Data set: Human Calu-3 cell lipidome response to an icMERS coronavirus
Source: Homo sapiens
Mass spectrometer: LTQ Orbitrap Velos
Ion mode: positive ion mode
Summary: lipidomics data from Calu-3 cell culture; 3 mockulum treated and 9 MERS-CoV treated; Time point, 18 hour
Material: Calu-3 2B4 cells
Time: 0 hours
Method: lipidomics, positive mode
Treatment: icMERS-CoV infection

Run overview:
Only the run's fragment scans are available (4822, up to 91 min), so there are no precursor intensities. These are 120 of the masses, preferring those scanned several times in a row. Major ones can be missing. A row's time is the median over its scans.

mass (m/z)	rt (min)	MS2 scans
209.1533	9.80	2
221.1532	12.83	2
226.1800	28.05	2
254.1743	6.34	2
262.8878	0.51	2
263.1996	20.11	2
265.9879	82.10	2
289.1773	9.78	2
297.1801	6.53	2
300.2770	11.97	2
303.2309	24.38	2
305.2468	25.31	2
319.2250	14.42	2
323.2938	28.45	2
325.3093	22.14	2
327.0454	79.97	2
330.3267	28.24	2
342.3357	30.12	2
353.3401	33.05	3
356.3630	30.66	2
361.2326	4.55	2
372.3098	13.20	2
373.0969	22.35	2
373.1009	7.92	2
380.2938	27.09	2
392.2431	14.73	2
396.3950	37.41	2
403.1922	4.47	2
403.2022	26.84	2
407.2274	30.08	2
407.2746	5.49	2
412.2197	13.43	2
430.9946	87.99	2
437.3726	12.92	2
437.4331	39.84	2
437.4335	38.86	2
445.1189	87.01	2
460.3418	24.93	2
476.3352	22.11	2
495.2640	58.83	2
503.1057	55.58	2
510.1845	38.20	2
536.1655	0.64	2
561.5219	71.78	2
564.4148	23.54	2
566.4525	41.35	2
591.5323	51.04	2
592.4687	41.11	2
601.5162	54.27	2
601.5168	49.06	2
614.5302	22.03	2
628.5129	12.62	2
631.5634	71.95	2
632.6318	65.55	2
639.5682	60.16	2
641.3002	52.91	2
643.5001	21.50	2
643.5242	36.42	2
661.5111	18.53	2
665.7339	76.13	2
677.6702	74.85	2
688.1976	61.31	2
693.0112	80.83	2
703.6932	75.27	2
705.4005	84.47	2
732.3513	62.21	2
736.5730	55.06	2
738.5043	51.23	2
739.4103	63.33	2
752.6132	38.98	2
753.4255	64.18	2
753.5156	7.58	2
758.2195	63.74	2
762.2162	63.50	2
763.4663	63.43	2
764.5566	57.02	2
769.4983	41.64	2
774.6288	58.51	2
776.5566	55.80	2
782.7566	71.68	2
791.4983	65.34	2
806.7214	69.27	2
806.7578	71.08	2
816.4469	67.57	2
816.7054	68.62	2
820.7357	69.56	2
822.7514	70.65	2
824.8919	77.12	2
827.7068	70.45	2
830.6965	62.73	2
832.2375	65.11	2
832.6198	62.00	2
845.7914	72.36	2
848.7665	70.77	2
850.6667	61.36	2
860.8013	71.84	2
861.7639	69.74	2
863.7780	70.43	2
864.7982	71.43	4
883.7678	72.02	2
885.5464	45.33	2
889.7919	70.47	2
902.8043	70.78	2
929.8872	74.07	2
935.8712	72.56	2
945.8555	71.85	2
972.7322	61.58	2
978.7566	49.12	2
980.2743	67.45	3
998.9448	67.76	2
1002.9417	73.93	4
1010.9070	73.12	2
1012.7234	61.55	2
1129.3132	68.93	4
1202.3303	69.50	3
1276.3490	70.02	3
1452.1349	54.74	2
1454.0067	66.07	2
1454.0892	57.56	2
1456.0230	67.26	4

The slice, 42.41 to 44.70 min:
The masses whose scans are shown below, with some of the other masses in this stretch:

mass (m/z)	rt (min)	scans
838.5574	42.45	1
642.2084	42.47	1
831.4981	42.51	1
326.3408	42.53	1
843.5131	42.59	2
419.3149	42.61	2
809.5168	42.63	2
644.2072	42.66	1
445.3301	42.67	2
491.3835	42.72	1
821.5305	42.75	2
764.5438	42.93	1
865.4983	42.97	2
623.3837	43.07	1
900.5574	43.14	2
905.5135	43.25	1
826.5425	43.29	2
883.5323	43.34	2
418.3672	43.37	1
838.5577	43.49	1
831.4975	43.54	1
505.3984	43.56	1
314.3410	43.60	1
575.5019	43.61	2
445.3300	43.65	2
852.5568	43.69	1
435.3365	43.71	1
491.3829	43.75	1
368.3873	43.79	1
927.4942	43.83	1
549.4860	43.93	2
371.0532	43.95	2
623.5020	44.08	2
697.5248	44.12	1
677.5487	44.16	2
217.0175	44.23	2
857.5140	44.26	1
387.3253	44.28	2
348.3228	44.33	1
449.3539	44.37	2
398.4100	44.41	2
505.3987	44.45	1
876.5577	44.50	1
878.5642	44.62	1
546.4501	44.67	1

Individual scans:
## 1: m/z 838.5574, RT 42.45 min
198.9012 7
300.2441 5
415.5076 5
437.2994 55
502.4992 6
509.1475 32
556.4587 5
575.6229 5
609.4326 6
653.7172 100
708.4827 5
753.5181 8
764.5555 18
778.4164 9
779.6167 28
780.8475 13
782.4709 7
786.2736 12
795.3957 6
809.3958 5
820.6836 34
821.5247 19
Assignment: Tentative composition C46H81NO10P+. This scan alone may not settle the call. Some main peaks are unassigned, so the spectrum may be mixed.

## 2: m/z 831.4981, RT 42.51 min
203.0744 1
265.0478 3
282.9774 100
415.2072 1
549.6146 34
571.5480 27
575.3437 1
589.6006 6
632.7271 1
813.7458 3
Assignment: Likely formula C41H77O13P ([M+Na]+, ion C41H77NaO13P+). Likely class: Glycerophospholipids. This scan alone may not settle the call.

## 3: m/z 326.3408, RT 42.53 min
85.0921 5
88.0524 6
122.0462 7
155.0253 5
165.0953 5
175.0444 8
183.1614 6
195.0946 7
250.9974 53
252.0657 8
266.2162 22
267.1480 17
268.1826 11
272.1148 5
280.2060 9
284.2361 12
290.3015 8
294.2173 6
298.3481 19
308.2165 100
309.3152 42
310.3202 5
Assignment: Tentative composition C21H44NO+. Some main peaks are unassigned, so the spectrum may be mixed.

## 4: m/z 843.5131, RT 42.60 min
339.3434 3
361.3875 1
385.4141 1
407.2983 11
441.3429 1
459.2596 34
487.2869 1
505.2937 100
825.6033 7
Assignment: Tentative composition C46H77NaO10P+.

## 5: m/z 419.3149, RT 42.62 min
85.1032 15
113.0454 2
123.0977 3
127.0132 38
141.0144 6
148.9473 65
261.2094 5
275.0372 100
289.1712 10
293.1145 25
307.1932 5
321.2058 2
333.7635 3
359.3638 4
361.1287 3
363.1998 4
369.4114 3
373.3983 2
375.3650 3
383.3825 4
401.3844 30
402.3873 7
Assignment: Ion formula C26H43O4+; adduct and structure open. This scan alone may not settle the call. Some main peaks are unassigned, so the spectrum may be mixed.

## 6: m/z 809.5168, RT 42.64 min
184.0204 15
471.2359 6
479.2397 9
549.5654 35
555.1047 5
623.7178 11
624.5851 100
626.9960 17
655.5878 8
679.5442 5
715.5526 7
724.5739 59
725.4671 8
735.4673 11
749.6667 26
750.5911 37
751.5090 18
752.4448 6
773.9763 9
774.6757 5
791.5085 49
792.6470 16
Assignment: Tentative composition C41H78O13P+. This ion alone may not settle the call. Some main peaks are unassigned, so the spectrum may be mixed.

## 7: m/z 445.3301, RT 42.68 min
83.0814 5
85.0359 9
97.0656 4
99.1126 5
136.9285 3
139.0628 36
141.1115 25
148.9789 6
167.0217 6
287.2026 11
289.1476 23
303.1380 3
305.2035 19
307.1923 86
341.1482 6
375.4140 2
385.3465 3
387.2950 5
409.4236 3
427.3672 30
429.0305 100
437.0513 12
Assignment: Tentative composition C28H45O4+. This scan alone may not settle the call. Some main peaks are unassigned, so the spectrum may be mixed.

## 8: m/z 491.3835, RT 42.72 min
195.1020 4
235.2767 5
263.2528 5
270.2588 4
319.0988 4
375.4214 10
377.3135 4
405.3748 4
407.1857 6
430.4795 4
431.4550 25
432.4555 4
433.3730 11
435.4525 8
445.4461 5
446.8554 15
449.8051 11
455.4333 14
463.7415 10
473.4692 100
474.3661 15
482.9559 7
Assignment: Tentative composition C29H51N2O4+. This scan alone may not settle the call. Some main peaks are unassigned, so the spectrum may be mixed.

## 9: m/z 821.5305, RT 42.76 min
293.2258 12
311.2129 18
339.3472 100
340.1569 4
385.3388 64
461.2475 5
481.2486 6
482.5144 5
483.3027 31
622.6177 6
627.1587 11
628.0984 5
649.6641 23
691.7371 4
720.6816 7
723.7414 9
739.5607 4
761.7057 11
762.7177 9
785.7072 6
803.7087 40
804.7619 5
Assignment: Tentative composition C46H78O10P+. Some main peaks are unassigned, so the spectrum may be mixed.

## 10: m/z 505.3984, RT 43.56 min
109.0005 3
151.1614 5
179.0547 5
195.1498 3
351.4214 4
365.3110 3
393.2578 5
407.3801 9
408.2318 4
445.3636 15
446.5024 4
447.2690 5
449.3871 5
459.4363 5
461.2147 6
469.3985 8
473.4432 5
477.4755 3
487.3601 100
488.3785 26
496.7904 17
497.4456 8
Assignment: Tentative composition C30H53N2O4+. This scan alone may not settle the call.

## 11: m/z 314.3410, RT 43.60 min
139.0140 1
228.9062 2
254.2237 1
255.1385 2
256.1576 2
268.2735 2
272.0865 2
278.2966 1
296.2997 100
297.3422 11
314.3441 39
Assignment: Tentative composition C20H44NO+. This scan alone may not settle the call. Some main peaks are unassigned, so the spectrum may be mixed.

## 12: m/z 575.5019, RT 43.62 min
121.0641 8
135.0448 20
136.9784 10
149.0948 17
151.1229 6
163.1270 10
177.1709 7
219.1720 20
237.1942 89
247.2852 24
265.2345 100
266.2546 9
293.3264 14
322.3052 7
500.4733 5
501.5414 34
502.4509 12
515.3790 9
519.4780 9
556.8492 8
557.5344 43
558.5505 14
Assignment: Tentative composition C37H67O4+. This scan alone may not settle the call. Some main peaks are unassigned, so the spectrum may be mixed.

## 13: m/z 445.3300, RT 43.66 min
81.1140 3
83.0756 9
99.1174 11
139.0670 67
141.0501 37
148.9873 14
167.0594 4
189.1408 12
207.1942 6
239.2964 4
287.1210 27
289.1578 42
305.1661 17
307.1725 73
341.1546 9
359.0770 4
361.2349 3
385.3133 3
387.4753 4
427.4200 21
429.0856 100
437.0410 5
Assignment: Tentative composition C28H45O4+. This scan alone may not settle the call. Some main peaks are unassigned, so the spectrum may be mixed.

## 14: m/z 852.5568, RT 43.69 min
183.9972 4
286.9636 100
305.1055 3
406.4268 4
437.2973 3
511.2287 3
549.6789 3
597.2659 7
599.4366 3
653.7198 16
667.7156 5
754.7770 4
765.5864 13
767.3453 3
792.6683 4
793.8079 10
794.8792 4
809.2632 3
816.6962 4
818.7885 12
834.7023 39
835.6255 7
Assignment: Tentative composition C43H83NO13P+. This ion alone may not settle the call.

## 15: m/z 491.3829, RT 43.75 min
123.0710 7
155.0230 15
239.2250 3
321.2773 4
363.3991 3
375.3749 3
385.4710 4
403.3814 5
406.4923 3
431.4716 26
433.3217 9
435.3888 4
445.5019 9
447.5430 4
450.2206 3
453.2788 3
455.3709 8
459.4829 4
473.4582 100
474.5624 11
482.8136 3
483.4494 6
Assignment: Tentative composition C29H51N2O4+. This scan alone may not settle the call. Some main peaks are unassigned, so the spectrum may be mixed.

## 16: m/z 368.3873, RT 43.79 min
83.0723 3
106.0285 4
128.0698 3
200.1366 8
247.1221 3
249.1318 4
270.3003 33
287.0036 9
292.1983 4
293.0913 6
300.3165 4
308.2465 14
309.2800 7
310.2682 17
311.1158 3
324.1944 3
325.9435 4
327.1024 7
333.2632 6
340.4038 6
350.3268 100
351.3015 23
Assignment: Tentative composition C24H50NO+. This scan alone may not settle the call.

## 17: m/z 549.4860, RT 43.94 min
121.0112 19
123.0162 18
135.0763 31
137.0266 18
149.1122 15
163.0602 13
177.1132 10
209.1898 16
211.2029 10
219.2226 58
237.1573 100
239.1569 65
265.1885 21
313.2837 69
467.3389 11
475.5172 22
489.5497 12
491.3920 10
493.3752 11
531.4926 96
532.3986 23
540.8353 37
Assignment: Ion formula C35H65O4+; adduct and structure open. This scan alone may not settle the call. Some main peaks are unassigned, so the spectrum may be mixed.

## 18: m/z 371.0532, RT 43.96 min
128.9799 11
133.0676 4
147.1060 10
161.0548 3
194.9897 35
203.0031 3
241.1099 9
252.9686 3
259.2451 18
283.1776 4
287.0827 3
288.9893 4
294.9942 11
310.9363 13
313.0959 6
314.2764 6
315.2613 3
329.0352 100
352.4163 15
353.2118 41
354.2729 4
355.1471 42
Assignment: Likely metal adduct ion. This scan alone may not settle the call.

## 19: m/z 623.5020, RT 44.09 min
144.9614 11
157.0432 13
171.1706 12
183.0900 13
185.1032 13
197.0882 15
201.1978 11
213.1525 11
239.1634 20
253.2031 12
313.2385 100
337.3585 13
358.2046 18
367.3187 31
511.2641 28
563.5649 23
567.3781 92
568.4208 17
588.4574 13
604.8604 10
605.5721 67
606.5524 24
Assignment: Ion formula C41H67O4+; adduct and structure open. This scan alone may not settle the call. Some main peaks are unassigned, so the spectrum may be mixed.

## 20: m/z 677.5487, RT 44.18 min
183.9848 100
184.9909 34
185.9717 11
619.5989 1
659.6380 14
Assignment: Likely inorganic or metal-containing ion.

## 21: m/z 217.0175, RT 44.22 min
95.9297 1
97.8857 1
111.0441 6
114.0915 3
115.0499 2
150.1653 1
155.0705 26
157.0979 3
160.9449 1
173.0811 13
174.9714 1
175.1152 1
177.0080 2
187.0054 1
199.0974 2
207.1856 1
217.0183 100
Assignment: By mass alone: 111.0441 C6H7O2+.

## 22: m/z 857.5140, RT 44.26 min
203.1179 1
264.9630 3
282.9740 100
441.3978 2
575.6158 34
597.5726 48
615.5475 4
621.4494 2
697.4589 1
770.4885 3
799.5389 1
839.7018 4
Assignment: Tentative composition C43H79NaO13P+. This scan alone may not settle the call.

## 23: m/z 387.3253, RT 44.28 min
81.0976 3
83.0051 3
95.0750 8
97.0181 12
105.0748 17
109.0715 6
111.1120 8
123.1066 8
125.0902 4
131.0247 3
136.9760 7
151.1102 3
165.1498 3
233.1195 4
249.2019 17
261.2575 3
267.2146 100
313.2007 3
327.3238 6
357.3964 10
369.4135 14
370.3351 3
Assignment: Ion formula C26H43O2+; adduct and structure open. This scan alone may not settle the call. Some main peaks are unassigned, so the spectrum may be mixed.

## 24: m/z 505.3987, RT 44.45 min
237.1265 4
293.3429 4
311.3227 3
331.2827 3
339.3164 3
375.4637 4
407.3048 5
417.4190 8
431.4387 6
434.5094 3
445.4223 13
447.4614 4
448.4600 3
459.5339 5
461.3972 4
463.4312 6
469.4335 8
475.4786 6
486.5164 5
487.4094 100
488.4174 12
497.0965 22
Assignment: Tentative composition C30H53N2O4+. This scan alone may not settle the call. Some main peaks are unassigned, so the spectrum may be mixed.

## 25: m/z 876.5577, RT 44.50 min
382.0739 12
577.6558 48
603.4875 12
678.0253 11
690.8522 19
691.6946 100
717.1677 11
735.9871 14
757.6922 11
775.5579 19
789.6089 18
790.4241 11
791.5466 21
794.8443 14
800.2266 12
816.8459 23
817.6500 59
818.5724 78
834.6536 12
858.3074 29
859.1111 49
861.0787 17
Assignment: Tentative composition C45H83NO13P+. Some main peaks are unassigned, so the spectrum may be mixed.

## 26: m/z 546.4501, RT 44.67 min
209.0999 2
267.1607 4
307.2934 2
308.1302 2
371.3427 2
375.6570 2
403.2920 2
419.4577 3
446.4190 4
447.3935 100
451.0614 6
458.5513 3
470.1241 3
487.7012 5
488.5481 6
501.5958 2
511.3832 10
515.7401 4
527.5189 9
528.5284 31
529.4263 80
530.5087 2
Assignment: Tentative composition C34H60NO4+.

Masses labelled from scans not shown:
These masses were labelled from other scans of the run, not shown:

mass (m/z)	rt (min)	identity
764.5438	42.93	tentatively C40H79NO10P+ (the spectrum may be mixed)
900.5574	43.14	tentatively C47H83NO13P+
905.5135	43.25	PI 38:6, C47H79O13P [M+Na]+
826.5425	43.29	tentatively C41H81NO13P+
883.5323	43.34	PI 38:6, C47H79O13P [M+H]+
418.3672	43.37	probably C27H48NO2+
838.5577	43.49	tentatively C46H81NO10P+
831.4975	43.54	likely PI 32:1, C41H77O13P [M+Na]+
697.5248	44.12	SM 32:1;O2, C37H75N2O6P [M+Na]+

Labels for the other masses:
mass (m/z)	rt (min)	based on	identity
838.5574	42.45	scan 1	tentatively C46H81NO10P+ (the spectrum may be mixed)
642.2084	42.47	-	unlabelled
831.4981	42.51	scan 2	probably C41H77O13P [M+Na]+
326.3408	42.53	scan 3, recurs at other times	tentatively C21H44NO+ (the spectrum may be mixed) (perhaps background, or a peak's tail)
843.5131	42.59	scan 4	tentatively C46H77NaO10P+
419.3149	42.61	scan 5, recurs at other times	probably C26H43O4+ (the spectrum may be mixed) (perhaps background, or a peak's tail)
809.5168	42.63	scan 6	tentatively C41H78O13P+ (the spectrum may be mixed)
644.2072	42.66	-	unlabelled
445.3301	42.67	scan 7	tentatively C28H45O4+ (the spectrum may be mixed)
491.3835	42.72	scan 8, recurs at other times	tentatively C29H51N2O4+ (the spectrum may be mixed) (perhaps background, or a peak's tail)
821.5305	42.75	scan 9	tentatively C46H78O10P+ (the spectrum may be mixed)
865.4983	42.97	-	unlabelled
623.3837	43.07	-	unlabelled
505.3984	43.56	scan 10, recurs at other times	tentatively C30H53N2O4+ (perhaps background, or a peak's tail)
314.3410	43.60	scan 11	tentatively C20H44NO+ (the spectrum may be mixed)
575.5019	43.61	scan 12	tentatively C37H67O4+ (the spectrum may be mixed)
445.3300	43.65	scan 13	tentatively C28H45O4+ (the spectrum may be mixed)
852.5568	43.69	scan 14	tentatively C43H83NO13P+
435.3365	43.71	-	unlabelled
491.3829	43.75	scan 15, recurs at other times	tentatively C29H51N2O4+ (the spectrum may be mixed) (perhaps background, or a peak's tail)
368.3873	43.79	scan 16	tentatively C24H50NO+
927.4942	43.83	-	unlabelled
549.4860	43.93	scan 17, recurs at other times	probably C35H65O4+ (the spectrum may be mixed) (perhaps background, or a peak's tail)
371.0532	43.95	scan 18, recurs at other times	probably a metal adduct ion (perhaps background, or a peak's tail)
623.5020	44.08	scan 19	probably C41H67O4+ (the spectrum may be mixed)
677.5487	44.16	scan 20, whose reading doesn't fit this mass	unlabelled
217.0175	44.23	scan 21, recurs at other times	unlabelled (perhaps background, or a peak's tail)
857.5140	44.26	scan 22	tentatively C43H79NaO13P+
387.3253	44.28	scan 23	probably C26H43O2+ (the spectrum may be mixed)
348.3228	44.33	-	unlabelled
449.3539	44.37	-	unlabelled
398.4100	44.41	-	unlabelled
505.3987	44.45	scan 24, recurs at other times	tentatively C30H53N2O4+ (the spectrum may be mixed) (perhaps background, or a peak's tail)
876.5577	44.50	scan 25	tentatively C45H83NO13P+ (the spectrum may be mixed)
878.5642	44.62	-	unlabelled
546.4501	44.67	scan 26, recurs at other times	tentatively C34H60NO4+ (perhaps background, or a peak's tail)